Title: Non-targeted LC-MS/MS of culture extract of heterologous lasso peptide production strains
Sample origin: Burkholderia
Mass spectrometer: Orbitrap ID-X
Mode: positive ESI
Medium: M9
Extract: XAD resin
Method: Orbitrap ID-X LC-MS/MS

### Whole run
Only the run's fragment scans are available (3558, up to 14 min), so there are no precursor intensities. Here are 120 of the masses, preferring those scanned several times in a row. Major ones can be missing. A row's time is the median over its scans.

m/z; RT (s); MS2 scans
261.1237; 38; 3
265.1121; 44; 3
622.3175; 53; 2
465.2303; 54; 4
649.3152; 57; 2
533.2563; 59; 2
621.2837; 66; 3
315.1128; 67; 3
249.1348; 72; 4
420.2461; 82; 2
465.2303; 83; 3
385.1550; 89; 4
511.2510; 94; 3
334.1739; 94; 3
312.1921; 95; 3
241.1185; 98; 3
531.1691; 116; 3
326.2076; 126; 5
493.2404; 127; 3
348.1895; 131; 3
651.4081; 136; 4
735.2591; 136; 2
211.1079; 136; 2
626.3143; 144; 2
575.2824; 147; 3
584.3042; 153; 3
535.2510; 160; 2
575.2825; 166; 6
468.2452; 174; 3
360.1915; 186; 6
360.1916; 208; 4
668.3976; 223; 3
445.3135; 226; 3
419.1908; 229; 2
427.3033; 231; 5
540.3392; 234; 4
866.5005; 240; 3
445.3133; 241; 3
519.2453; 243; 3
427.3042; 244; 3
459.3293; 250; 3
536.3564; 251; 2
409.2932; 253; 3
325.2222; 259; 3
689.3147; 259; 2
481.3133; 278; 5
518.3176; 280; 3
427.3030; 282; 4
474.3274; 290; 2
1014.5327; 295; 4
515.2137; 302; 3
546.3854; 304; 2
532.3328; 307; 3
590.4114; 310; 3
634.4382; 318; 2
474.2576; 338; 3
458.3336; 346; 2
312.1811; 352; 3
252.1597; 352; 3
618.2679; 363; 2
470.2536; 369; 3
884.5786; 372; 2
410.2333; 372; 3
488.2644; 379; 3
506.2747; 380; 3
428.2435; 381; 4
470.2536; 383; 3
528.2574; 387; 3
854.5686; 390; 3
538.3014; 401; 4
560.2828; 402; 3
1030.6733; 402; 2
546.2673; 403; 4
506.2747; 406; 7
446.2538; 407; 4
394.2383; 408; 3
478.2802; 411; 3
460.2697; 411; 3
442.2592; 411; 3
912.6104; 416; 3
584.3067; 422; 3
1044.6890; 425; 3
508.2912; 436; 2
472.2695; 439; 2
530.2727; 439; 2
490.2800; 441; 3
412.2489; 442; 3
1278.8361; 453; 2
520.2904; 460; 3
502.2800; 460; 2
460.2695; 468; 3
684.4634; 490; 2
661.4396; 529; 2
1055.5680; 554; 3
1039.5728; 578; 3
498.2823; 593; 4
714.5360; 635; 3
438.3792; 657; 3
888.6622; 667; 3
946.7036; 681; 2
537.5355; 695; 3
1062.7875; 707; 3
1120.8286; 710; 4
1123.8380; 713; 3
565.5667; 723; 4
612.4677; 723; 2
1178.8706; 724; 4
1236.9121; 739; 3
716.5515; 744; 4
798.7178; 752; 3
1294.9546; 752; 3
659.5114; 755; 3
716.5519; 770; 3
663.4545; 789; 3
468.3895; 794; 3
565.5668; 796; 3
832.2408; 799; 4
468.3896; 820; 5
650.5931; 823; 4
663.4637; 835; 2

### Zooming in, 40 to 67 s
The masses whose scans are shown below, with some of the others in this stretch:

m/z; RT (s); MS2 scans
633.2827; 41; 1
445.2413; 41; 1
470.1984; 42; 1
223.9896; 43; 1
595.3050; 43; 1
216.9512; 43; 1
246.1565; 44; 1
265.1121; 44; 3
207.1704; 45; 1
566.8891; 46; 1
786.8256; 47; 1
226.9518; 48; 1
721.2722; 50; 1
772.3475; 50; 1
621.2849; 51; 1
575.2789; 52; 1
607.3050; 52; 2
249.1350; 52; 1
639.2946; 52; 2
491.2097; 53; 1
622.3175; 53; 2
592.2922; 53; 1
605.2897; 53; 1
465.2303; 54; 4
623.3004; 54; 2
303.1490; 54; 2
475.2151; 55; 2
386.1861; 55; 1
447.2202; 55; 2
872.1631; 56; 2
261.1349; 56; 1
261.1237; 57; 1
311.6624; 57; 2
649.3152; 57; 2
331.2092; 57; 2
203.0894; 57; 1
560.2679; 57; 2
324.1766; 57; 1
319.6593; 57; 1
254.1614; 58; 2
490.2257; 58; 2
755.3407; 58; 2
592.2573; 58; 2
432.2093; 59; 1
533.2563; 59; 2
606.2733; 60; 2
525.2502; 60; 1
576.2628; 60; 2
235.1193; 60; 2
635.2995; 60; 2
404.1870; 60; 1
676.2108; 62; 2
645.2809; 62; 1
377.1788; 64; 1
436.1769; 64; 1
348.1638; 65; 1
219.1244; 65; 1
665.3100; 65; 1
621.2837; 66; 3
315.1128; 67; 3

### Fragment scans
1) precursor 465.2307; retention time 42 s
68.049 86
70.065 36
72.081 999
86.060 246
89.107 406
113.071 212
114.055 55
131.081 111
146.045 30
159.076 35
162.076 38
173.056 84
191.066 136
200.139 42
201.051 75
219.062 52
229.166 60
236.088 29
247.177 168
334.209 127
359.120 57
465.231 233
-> Ion C17H33N6O9+, likely [M+H]+ of C17H32N6O9; structure open. Likely class: Carboxylic acids and derivatives.
Peak assignments: m/z 68.049 C4H6N+ | m/z 72.081 C4H10N+ | m/z 86.060 C4H8NO+ | m/z 89.107 C4H13N2+ | m/z 113.071 C5H9N2O+ | m/z 114.055 C5H8NO2+ | m/z 131.081 C5H11N2O2+ | m/z 173.056 C6H9N2O4+ | m/z 191.066 C6H11N2O5+ | m/z 200.139 C9H18N3O2+ | m/z 201.051 C7H9N2O5+ | m/z 229.166 C10H21N4O2+ | m/z 247.177 C10H23N4O3+ | m/z 334.209 C13H28N5O5+ | m/z 465.231 C17H33N6O9+ (precursor)
Structure candidates for C17H32N6O9 [M+H]+, most likely first: 0.17 NCCCCNC(=O)C(CCCN(O)C=O)NC(=O)C(CO)NC(=O)C(N)C(O)C(=O)O (in silico) | 0.83 none of these

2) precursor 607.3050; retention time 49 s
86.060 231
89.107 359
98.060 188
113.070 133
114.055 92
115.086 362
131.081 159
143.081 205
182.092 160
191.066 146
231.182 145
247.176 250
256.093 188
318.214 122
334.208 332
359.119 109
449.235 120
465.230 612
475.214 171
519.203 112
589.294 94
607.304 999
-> Ion C23H43N8O11+, likely [M+H]+ of C23H42N8O11; structure open.
Peak assignments: m/z 86.060 C4H8NO+ | m/z 89.107 C4H13N2+ | m/z 98.060 C5H8NO+ | m/z 113.070 C5H9N2O+ | m/z 114.055 C5H8NO2+ | m/z 115.086 C5H11N2O+ | m/z 131.081 C5H11N2O2+ | m/z 143.081 C6H11N2O2+ | m/z 182.092 C8H12N3O2+ | m/z 191.066 C6H11N2O5+ | m/z 231.182 C10H23N4O2+ | m/z 247.176 C10H23N4O3+ | m/z 256.093 C10H14N3O5+ | m/z 318.214 C13H28N5O4+ | m/z 334.208 C13H28N5O5+ | m/z 359.119 C13H19N4O8+ | m/z 449.235 C17H33N6O8+ | m/z 465.230 C17H33N6O9+ | m/z 475.214 C18H31N6O9+ | m/z 519.203 C19H31N6O11+ (C4H12N2 lost) | m/z 589.294 C23H41N8O10+ (H2O lost) | m/z 607.304 C23H43N8O11+ (precursor)
Structure candidates for C23H42N8O11 [M+H]+, most likely first: 0.13 NCCCCNC(=O)C(CCCN(O)C=O)NC(=O)C(CO)NC(=O)C(NC(=O)C(CCCN)NC=O)C(O)C(=O)O (in silico) | 0.87 none of these

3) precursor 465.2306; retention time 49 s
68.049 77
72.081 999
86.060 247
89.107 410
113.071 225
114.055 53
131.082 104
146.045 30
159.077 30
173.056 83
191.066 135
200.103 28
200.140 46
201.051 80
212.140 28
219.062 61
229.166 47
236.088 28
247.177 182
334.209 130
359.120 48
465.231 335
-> Ion C17H33N6O9+, likely [M+H]+ of C17H32N6O9; structure open.
Peak assignments: m/z 68.049 C4H6N+ | m/z 72.081 C4H10N+ | m/z 86.060 C4H8NO+ | m/z 89.107 C4H13N2+ | m/z 113.071 C5H9N2O+ | m/z 114.055 C5H8NO2+ | m/z 131.082 C5H11N2O2+ | m/z 200.140 C9H18N3O2+ | m/z 229.166 C10H21N4O2+ | m/z 247.177 C10H23N4O3+ | m/z 334.209 C13H28N5O5+ | m/z 465.231 C17H33N6O9+ (precursor)
Structure candidates for C17H32N6O9 [M+H]+, most likely first: 0.17 NCCCCNC(=O)C(CCCN(O)C=O)NC(=O)C(CO)NC(=O)C(N)C(O)C(=O)O (in silico) | 0.83 none of these

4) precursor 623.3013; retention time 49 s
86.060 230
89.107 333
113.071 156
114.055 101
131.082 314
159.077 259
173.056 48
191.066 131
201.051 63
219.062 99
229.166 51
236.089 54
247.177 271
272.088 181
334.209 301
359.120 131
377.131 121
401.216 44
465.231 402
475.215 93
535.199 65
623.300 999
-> Ion C23H43N8O12+, likely [M+H]+ of C23H42N8O12; structure open. Likely class: Carboxylic acids and derivatives.
Peak assignments: m/z 86.060 C4H8NO+ | m/z 89.107 C4H13N2+ | m/z 113.071 C5H9N2O+ | m/z 114.055 C5H8NO2+ | m/z 131.082 C5H11N2O2+ | m/z 159.077 C6H11N2O3+ | m/z 201.051 C7H9N2O5+ | m/z 229.166 C10H21N4O2+ | m/z 236.089 C8H10N7O2+ | m/z 247.177 C10H23N4O3+ | m/z 334.209 C13H28N5O5+ | m/z 359.120 C13H19N4O8+ | m/z 377.131 C15H23NO10+• | m/z 465.231 C17H33N6O9+ | m/z 475.215 C18H31N6O9+ | m/z 535.199 C19H31N6O12+ (C4H12N2 lost) | m/z 623.300 C23H43N8O12+ (precursor)
Structure candidates for C23H42N8O12 [M+H]+, most likely first: 0.18 Malleobactin X, NCCCCNC(=O)C(CCCN(O)C=O)NC(=O)C(CO)NC(=O)C(NC(=O)C(N)CCCN(O)C=O)C(O)C(=O)O | 0.15 Malleobactin B, NCCCCNC(=O)C(CCCN(O)C=O)NC(=O)C(CO)NC(=O)C(NC(=O)C(CCCNO)NC=O)C(O)C(=O)O | 0.67 none of these

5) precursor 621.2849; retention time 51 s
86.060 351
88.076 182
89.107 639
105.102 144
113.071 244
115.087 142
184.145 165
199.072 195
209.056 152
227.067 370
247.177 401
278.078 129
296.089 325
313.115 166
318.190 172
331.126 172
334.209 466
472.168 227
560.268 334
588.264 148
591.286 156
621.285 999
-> Ion C23H41N8O12+, likely [M+H]+ of C23H40N8O12; structure open.
Peak assignments: m/z 86.060 C4H8NO+ | m/z 88.076 C4H10NO+ | m/z 89.107 C4H13N2+ | m/z 105.102 C4H13N2O+ | m/z 113.071 C5H9N2O+ | m/z 115.087 C5H11N2O+ | m/z 184.145 C9H18N3O+ | m/z 247.177 C10H23N4O3+ | m/z 296.089 C13H10N7O2+ | m/z 313.115 C13H13N8O2+ | m/z 318.190 C15H28NO6+ | m/z 331.126 C13H15N8O3+ | m/z 334.209 C13H28N5O5+ | m/z 560.268 C22H38N7O10+ (CH3NO2 lost) | m/z 621.285 C23H41N8O12+ (precursor)

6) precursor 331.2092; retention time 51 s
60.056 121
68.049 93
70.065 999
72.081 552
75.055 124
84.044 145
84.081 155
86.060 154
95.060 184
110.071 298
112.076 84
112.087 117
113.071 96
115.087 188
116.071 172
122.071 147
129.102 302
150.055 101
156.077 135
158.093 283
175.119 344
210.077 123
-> Ion C13H27N6O4+, likely [M+H]+ of C13H26N6O4; structure open.
Peak assignments: m/z 68.049 C4H6N+ | m/z 70.065 C4H8N+ | m/z 72.081 C4H10N+ | m/z 75.055 C2H7N2O+ | m/z 84.044 C4H6NO+ | m/z 84.081 C5H10N+ | m/z 86.060 C4H8NO+ | m/z 95.060 C5H7N2+ | m/z 110.071 C5H8N3+ | m/z 112.087 C5H10N3+ | m/z 113.071 C5H9N2O+ | m/z 115.087 C5H11N2O+ | m/z 116.071 C5H10NO2+ | m/z 122.071 C6H8N3+ | m/z 129.102 C6H13N2O+ | m/z 150.055 C8H8NO2+ | m/z 156.077 C6H10N3O2+ | m/z 158.093 C6H12N3O2+ | m/z 175.119 C6H15N4O2+

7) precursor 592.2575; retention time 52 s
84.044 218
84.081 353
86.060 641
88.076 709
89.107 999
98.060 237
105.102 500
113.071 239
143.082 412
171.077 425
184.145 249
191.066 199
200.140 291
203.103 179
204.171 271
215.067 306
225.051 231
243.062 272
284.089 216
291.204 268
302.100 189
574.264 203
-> Low-mass fragments fit 171.077 C7H11N2O3+, 143.082 C6H11N2O2+, 113.071 C5H9N2O+, 105.102 C4H13N2O+, 98.060 C5H8NO+, 89.107 C4H13N2+, 88.076 C4H10NO+, 86.060 C4H8NO+, 84.081 C5H10N+, 84.044 C4H6NO+. Possible markers: 84.081 (lysine or pipecolate immonium), 84.044 (glutamate or glutamine fragment).

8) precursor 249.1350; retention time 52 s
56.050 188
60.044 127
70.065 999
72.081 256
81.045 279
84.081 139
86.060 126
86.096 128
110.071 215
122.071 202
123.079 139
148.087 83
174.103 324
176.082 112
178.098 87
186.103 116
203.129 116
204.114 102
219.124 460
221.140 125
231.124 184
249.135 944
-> Best ion formula, uncertain: C12H17N4O2+.
Peak assignments: m/z 56.050 C3H6N+ | m/z 60.044 C2H6NO+ | m/z 70.065 C4H8N+ | m/z 72.081 C4H10N+ | m/z 81.045 C4H5N2+ | m/z 84.081 C5H10N+ | m/z 86.060 C4H8NO+ | m/z 86.096 C5H12N+ | m/z 110.071 C5H8N3+ | m/z 122.071 C6H8N3+ | m/z 123.079 C6H9N3+• | m/z 148.087 C8H10N3+ | m/z 174.103 C10H12N3+ (C2H5NO2 lost) | m/z 176.082 C9H10N3O+ (C3H7NO lost) | m/z 178.098 C9H12N3O+ (C3H5NO lost) | m/z 186.103 C11H12N3+ (CH5NO2 lost) | m/z 203.129 C11H15N4+ (CH2O2 lost) | m/z 204.114 C11H14N3O+ (CH3NO lost) | m/z 219.124 C11H15N4O+ (CH2O lost) | m/z 231.124 C12H15N4O+ (H2O lost) | m/z 249.135 C12H17N4O2+ (precursor)

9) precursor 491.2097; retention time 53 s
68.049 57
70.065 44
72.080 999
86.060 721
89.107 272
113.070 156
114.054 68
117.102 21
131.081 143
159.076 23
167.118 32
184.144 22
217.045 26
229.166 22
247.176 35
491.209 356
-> Low-mass fragments fit 131.081 C5H11N2O2+, 114.054 C5H8NO2+, 113.070 C5H9N2O+, 89.107 C4H13N2+, 86.060 C4H8NO+, 72.080 C4H10N+, 68.049 C4H6N+. Formula candidates: C18H31N6O10+, score 0.33.

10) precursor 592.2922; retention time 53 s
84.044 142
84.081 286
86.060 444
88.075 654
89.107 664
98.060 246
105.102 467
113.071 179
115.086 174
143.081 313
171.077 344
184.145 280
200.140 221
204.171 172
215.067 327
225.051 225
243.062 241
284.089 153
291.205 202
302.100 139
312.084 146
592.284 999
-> Low-mass fragments fit 171.077 C7H11N2O3+, 143.081 C6H11N2O2+, 115.086 C5H11N2O+, 113.071 C5H9N2O+, 105.102 C4H13N2O+, 98.060 C5H8NO+, 89.107 C4H13N2+, 88.075 C4H10NO+, 86.060 C4H8NO+, 84.081 C5H10N+, 84.044 C4H6NO+. Possible markers: 84.081 (lysine or pipecolate immonium), 84.044 (glutamate or glutamine fragment).

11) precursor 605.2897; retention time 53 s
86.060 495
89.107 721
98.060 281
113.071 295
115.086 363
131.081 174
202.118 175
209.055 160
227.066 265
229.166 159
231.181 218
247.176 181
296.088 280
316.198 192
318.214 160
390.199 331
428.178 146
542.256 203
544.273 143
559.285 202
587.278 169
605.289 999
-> The ion is C23H41N8O11+. Another ion of the same compound would help confirm this.
Peak assignments: m/z 86.060 C4H8NO+ | m/z 89.107 C4H13N2+ | m/z 98.060 C5H8NO+ | m/z 113.071 C5H9N2O+ | m/z 115.086 C5H11N2O+ | m/z 131.081 C5H11N2O2+ | m/z 202.118 C8H16N3O3+ | m/z 209.055 C9H9N2O4+ | m/z 227.066 C9H11N2O5+ | m/z 229.166 C10H21N4O2+ | m/z 231.181 C10H23N4O2+ | m/z 247.176 C10H23N4O3+ | m/z 316.198 C13H26N5O4+ | m/z 318.214 C13H28N5O4+ | m/z 390.199 C15H28N5O7+ | m/z 428.178 C17H26N5O8+ | m/z 542.256 C22H36N7O9+ (CH5NO2 lost) | m/z 544.273 C22H38N7O9+ (CH3NO2 lost) | m/z 559.285 C22H39N8O9+ (CH2O2 lost) | m/z 587.278 C23H39N8O10+ (H2O lost) | m/z 605.289 C23H41N8O11+ (precursor)

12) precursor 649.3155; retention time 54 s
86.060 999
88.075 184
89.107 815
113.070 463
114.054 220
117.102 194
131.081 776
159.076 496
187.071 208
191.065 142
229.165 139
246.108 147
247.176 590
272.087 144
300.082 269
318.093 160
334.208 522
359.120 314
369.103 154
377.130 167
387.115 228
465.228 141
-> Low-mass fragments fit 117.102 C5H13N2O+, 89.107 C4H13N2+, 88.075 C4H10NO+, 86.060 C4H8NO+.

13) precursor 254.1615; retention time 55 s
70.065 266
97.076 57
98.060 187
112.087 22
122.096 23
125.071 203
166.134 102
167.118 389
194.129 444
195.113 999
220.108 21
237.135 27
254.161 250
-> [M+H]+ of C11H19N5O2; a weak lead is Verpacamide A, NC(N)=NCCCC1NC(=O)C2CCCN2C1=O or something close to it.
Peak assignments: m/z 70.065 C4H8N+ | m/z 97.076 C5H9N2+ | m/z 98.060 C5H8NO+ | m/z 125.071 C6H9N2O+ | m/z 166.134 C9H16N3+ (C2H4N2O2 lost) | m/z 167.118 C9H15N2O+ (C2H5N3O lost) | m/z 194.129 C10H16N3O+ (CH4N2O lost) | m/z 195.113 C10H15N2O2+ (CH5N3 lost) | m/z 254.161 C11H20N5O2+ (precursor)

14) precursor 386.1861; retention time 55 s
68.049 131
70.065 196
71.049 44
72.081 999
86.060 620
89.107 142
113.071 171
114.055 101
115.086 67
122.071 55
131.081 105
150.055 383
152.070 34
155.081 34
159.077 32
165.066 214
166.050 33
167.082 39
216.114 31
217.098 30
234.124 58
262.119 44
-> Low-mass fragments fit 131.081 C5H11N2O2+, 122.071 C6H8N3+, 115.086 C5H11N2O+, 114.055 C5H8NO2+, 113.071 C5H9N2O+, 89.107 C4H13N2+, 86.060 C4H8NO+, 72.081 C4H10N+, 70.065 C4H8N+, 68.049 C4H6N+. Possible markers: 70.065 (proline immonium). Formula candidates: C16H28N5O4S+, score 0.35; C24H24N3O2+, score 0.09.

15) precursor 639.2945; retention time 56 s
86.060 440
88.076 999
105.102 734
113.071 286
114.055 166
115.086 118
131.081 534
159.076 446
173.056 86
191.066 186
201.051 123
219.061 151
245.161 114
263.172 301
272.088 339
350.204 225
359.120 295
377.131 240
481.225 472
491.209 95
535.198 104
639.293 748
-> [M+H]+ of C23H42N8O13; a weak lead is NCCCCNC(=O)C(CCCN(O)C=O)NC(=O)C(CO)NC(=O)C(NC(=O)C(CCCN(O)O)NC=O)C(O)C(=O)O or something close to it.
Peak assignments: m/z 86.060 C4H8NO+ | m/z 88.076 C4H10NO+ | m/z 105.102 C4H13N2O+ | m/z 113.071 C5H9N2O+ | m/z 114.055 C5H8NO2+ | m/z 115.086 C5H11N2O+ | m/z 131.081 C5H11N2O2+ | m/z 159.076 C6H11N2O3+ | m/z 173.056 C6H9N2O4+ | m/z 191.066 C6H11N2O5+ | m/z 201.051 C7H9N2O5+ | m/z 245.161 C10H21N4O3+ | m/z 350.204 C13H28N5O6+ | m/z 359.120 C13H19N4O8+ | m/z 377.131 C15H23NO10+• | m/z 481.225 C17H33N6O10+ | m/z 491.209 C18H31N6O10+ | m/z 535.198 C19H31N6O12+ | m/z 639.293 C23H43N8O13+ (precursor)

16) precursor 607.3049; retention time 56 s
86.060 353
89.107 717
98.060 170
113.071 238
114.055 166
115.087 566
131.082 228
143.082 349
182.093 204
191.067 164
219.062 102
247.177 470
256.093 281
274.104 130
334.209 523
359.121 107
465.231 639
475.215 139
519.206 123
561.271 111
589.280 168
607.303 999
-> Ion C23H43N8O11+, likely [M+H]+ of C23H42N8O11; structure open. Likely class: Carboxylic acids and derivatives.
Peak assignments: m/z 86.060 C4H8NO+ | m/z 89.107 C4H13N2+ | m/z 98.060 C5H8NO+ | m/z 113.071 C5H9N2O+ | m/z 114.055 C5H8NO2+ | m/z 115.087 C5H11N2O+ | m/z 131.082 C5H11N2O2+ | m/z 143.082 C6H11N2O2+ | m/z 182.093 C8H12N3O2+ | m/z 247.177 C10H23N4O3+ | m/z 274.104 C11H12N7O2+ | m/z 334.209 C13H28N5O5+ | m/z 475.215 C18H31N6O9+ | m/z 519.206 C19H31N6O11+ (C4H12N2 lost) | m/z 607.303 C23H43N8O11+ (precursor)
Structure candidates for C23H42N8O11 [M+H]+, most likely first: 0.13 NCCCCNC(=O)C(CCCN(O)C=O)NC(=O)C(CO)NC(=O)C(NC(=O)C(CCCN)NC=O)C(O)C(=O)O (in silico) | 0.87 none of these

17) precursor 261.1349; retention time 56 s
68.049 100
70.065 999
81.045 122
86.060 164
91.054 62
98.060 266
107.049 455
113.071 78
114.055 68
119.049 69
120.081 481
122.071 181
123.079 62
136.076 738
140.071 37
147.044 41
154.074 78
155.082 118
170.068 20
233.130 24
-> Formula candidates: C13H17N4O2+, score 0.78. If right, neutral C13H16N4O2, [M+H]+. If C13H17N4O2+: assigned product ions: 155.082 C7H11N2O2+, 147.044 C9H7O2+, 136.076 C8H10NO+, 122.071 C6H8N3+, 120.081 C8H10N+, 119.049 C8H7O+, 114.055 C5H8NO2+, 113.071 C5H9N2O+, 107.049 C7H7O+, 98.060 C5H8NO+, 91.054 C7H7+, 86.060 C4H8NO+, 81.045 C4H5N2+, 70.065 C4H8N+, 68.049 C4H6N+.

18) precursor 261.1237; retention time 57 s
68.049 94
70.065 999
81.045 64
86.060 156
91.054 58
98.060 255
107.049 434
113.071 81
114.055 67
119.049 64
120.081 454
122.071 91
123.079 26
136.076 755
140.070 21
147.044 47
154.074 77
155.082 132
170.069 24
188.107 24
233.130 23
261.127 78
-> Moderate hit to cyclo(tyrosyl-prolyl), c1(O)ccc(CC2N=C(O)C3CCCN3C2=O)cc1; C14H16N2O3 as [M+H]+. The formula is firmer than the structure.
Peak assignments: m/z 70.065 C4H8N+ | m/z 98.060 C5H8NO+ | m/z 107.049 C7H7O+ | m/z 113.071 C5H9N2O+ | m/z 119.049 C8H7O+ | m/z 136.076 C8H10NO+ | m/z 147.044 C9H7O2+ | m/z 155.082 C7H11N2O2+ | m/z 188.107 C12H14NO+ (C2H3NO2 lost)

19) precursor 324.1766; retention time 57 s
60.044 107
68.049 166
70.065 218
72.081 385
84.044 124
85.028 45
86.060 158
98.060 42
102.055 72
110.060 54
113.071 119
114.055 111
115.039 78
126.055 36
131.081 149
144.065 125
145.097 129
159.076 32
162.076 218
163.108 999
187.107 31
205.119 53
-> Ion C12H26N3O7+, likely [M+H]+ of C12H25N3O7; structure open.
Peak assignments: m/z 60.044 C2H6NO+ | m/z 68.049 C4H6N+ | m/z 70.065 C4H8N+ | m/z 72.081 C4H10N+ | m/z 84.044 C4H6NO+ | m/z 85.028 C4H5O2+ | m/z 86.060 C4H8NO+ | m/z 98.060 C5H8NO+ | m/z 102.055 C4H8NO2+ | m/z 110.060 C6H8NO+ | m/z 113.071 C5H9N2O+ | m/z 114.055 C5H8NO2+ | m/z 115.039 C5H7O3+ | m/z 131.081 C5H11N2O2+ | m/z 144.065 C6H10NO3+ | m/z 145.097 C6H13N2O2+ | m/z 162.076 C6H12NO4+ | m/z 163.108 C6H15N2O3+
Structure candidates for C12H25N3O7 [M+H]+, most likely first: 0.27 4-O-(6-Amino-6-deoxy-glucopyranosyl)-2-deoxy-streptamine, NCC1OC(OC2C(N)CC(N)C(O)C2O)C(O)C(O)C1O | 0.21 Paromamine, NC1CC(N)C(OC2OC(CO)C(O)C(O)C2N)C(O)C1O | 0.10 Tobramycin, fragment AB or degraded, NC1CC(N)C(OC2OC(CO)C(O)C(N)C2O)C(O)C1O | 0.42 none of these

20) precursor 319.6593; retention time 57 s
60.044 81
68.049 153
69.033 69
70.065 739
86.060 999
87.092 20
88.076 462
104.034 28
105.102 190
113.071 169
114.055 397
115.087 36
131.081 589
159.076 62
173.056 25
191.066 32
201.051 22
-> Low-mass fragments fit 114.055 C5H8NO2+, 113.071 C5H9N2O+, 105.102 C4H13N2O+, 88.076 C4H10NO+, 86.060 C4H8NO+, 70.065 C4H8N+, 69.033 C4H5O+, 68.049 C4H6N+, 60.044 C2H6NO+. Possible markers: 70.065 (proline immonium).

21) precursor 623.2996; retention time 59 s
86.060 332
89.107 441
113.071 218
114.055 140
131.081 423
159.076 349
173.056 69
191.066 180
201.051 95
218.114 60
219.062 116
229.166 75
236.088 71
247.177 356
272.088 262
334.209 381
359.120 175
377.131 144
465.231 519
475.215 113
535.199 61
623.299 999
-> Ion C23H43N8O12+, likely [M+H]+ of C23H42N8O12; structure open.
Peak assignments: m/z 86.060 C4H8NO+ | m/z 89.107 C4H13N2+ | m/z 113.071 C5H9N2O+ | m/z 114.055 C5H8NO2+ | m/z 131.081 C5H11N2O2+ | m/z 159.076 C6H11N2O3+ | m/z 173.056 C6H9N2O4+ | m/z 191.066 C6H11N2O5+ | m/z 201.051 C7H9N2O5+ | m/z 229.166 C10H21N4O2+ | m/z 247.177 C10H23N4O3+ | m/z 334.209 C13H28N5O5+ | m/z 359.120 C13H19N4O8+ | m/z 465.231 C17H33N6O9+ | m/z 475.215 C18H31N6O9+ | m/z 535.199 C19H31N6O12+ (C4H12N2 lost) | m/z 623.299 C23H43N8O12+ (precursor)
Structure candidates for C23H42N8O12 [M+H]+, most likely first: 0.18 Malleobactin X, NCCCCNC(=O)C(CCCN(O)C=O)NC(=O)C(CO)NC(=O)C(NC(=O)C(N)CCCN(O)C=O)C(O)C(=O)O | 0.15 Malleobactin B, NCCCCNC(=O)C(CCCN(O)C=O)NC(=O)C(CO)NC(=O)C(NC(=O)C(CCCNO)NC=O)C(O)C(=O)O | 0.67 none of these

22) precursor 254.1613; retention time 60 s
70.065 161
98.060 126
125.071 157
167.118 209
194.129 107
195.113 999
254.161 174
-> [M+H]+ of C11H19N5O2; a weak lead is Verpacamide A, NC(N)=NCCCC1NC(=O)C2CCCN2C1=O or something close to it.
Peak assignments: m/z 70.065 C4H8N+ | m/z 98.060 C5H8NO+ | m/z 125.071 C6H9N2O+ | m/z 167.118 C9H15N2O+ (C2H5N3O lost) | m/z 194.129 C10H16N3O+ (CH4N2O lost) | m/z 195.113 C10H15N2O2+ (CH5N3 lost) | m/z 254.161 C11H20N5O2+ (precursor)

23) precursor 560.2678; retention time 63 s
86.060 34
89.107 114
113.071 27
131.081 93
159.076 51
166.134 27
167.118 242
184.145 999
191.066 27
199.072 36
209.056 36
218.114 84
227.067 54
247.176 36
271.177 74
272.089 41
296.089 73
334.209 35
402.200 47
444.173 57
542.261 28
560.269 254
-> Best ion formula, uncertain: C22H38N7O10+.
Peak assignments: m/z 89.107 C4H13N2+ | m/z 131.081 C5H11N2O2+ | m/z 159.076 C6H11N2O3+ | m/z 167.118 C9H15N2O+ | m/z 184.145 C9H18N3O+ | m/z 272.089 C11H10N7O2+ | m/z 296.089 C13H10N7O2+ | m/z 444.173 C17H26N5O9+ | m/z 560.269 C22H38N7O10+ (precursor)

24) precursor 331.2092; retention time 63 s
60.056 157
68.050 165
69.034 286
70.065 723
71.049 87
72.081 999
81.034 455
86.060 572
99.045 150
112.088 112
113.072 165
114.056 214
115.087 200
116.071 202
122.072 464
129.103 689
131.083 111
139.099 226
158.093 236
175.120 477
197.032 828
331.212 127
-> Ion C13H27N6O4+, likely [M+H]+ of C13H26N6O4; structure open.
Peak assignments: m/z 68.050 C4H6N+ | m/z 69.034 C4H5O+ | m/z 70.065 C4H8N+ | m/z 71.049 C4H7O+ | m/z 72.081 C4H10N+ | m/z 81.034 C5H5O+ | m/z 86.060 C4H8NO+ | m/z 99.045 C5H7O2+ | m/z 112.088 C5H10N3+ | m/z 113.072 C5H9N2O+ | m/z 114.056 C5H8NO2+ | m/z 115.087 C5H11N2O+ | m/z 116.071 C5H10NO2+ | m/z 122.072 C6H8N3+ | m/z 129.103 C6H13N2O+ | m/z 331.212 C13H27N6O4+ (precursor)

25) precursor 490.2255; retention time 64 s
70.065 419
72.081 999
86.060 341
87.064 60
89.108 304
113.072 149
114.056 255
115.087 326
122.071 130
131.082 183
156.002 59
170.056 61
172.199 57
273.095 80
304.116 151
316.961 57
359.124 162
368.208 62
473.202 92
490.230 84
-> Low-mass fragments fit 170.056 C6H8N3O3+, 122.071 C6H8N3+, 89.108 C4H13N2+, 86.060 C4H8NO+, 72.081 C4H10N+, 70.065 C4H8N+. Possible markers: 70.065 (proline immonium).

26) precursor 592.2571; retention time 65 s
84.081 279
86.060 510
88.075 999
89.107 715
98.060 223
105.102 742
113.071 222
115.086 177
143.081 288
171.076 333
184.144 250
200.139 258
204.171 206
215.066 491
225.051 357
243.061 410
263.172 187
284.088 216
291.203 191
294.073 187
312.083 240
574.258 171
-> Formula candidates: C21H42N3O16+, score 0.82. If C21H42N3O16+: fragment formulas: 312.083 C12H14N3O7+, 294.073 C12H12N3O6+, 284.088 C11H14N3O6+, 243.061 C9H11N2O6+, 225.051 C9H9N2O5+, 215.066 C8H11N2O5+, 204.171 C9H22N3O2+, 200.139 C9H18N3O2+, 184.144 C9H18N3O+, 171.076 C7H11N2O3+, 143.081 C6H11N2O2+, 115.086 C5H11N2O+, 113.071 C5H9N2O+, 105.102 C4H13N2O+, 98.060 C5H8NO+, 89.107 C4H13N2+, 88.075 C4H10NO+, 86.060 C4H8NO+, 84.081 C5H10N+.

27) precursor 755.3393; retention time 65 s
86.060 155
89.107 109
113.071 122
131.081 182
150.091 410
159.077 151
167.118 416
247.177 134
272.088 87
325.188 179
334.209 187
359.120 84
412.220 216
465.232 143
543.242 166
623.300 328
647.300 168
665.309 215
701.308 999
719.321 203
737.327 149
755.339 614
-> Neutral losses: H2O to 737.327, 3 H2O to 701.308. Low-mass fragments fit 167.118 C9H15N2O+, 159.077 C6H11N2O3+, 150.091 C9H12NO+, 131.081 C5H11N2O2+, 113.071 C5H9N2O+, 89.107 C4H13N2+, 86.060 C4H8NO+.

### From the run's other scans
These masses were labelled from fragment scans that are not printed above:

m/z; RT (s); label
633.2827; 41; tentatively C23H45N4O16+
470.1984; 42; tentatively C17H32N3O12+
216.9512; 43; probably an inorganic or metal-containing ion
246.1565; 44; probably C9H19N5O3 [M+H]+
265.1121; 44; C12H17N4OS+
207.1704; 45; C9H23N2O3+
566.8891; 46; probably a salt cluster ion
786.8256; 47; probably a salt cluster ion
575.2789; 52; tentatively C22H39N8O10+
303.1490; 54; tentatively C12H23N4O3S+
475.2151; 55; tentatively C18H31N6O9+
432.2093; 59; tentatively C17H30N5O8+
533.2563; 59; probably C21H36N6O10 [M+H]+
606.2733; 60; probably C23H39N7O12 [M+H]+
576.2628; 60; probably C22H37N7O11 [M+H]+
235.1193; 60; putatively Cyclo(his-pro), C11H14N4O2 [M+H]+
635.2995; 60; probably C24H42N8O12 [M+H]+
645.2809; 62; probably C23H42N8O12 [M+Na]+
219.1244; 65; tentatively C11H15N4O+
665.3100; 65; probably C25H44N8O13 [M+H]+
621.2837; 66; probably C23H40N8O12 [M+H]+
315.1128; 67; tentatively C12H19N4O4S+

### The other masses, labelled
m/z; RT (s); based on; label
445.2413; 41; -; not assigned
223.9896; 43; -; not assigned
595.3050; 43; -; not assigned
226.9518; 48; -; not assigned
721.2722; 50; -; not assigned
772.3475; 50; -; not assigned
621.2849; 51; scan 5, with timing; probably [M+H-H2O]+ of the molecule that gives 639.2946 (C23H42N8O13)
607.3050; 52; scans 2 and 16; probably C23H42N8O11 [M+H]+
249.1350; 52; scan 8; tentatively C12H17N4O2+
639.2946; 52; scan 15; tentatively NCCCCNC(=O)C(CCCN(O)C=O)NC(=O)C(CO)NC(=O)C(NC(=O)C(CCCN(O)O)NC=O)C(O)C(=O)O or an isomer, C23H42N8O13 [M+H]+
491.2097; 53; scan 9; not assigned
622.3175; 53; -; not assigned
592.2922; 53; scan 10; not assigned
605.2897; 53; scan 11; probably C23H41N8O11+
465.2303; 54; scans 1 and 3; probably C17H32N6O9 [M+H]+
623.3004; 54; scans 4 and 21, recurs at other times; probably C23H42N8O12 [M+H]+ (perhaps background, or a peak's tail)
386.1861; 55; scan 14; not assigned
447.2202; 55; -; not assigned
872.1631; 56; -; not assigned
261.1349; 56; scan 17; not assigned
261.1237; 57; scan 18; tentatively cyclo(tyrosyl-prolyl) or an isomer, C14H16N2O3 [M+H]+
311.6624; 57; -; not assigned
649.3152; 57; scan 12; not assigned
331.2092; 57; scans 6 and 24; probably C13H26N6O4 [M+H]+
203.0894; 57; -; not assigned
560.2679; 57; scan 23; tentatively C22H38N7O10+
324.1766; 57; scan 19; probably C12H25N3O7 [M+H]+
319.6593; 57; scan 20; not assigned
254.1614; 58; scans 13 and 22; tentatively Verpacamide A or an isomer, C11H19N5O2 [M+H]+
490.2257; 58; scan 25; not assigned
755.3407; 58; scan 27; not assigned
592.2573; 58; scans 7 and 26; not assigned
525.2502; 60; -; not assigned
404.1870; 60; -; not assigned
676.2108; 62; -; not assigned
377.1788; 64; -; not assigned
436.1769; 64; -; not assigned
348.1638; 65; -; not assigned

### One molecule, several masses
- At 52 s, 2 masses probably come from one molecule, tentatively NCCCCNC(=O)C(CCCN(O)C=O)NC(=O)C(CO)NC(=O)C(NC(=O)C(CCCN(O)O)NC=O)C(O)C(=O)O or an isomer (C23H42N8O13): 639.2946 [M+H]+ and 621.2849 [M+H-H2O]+.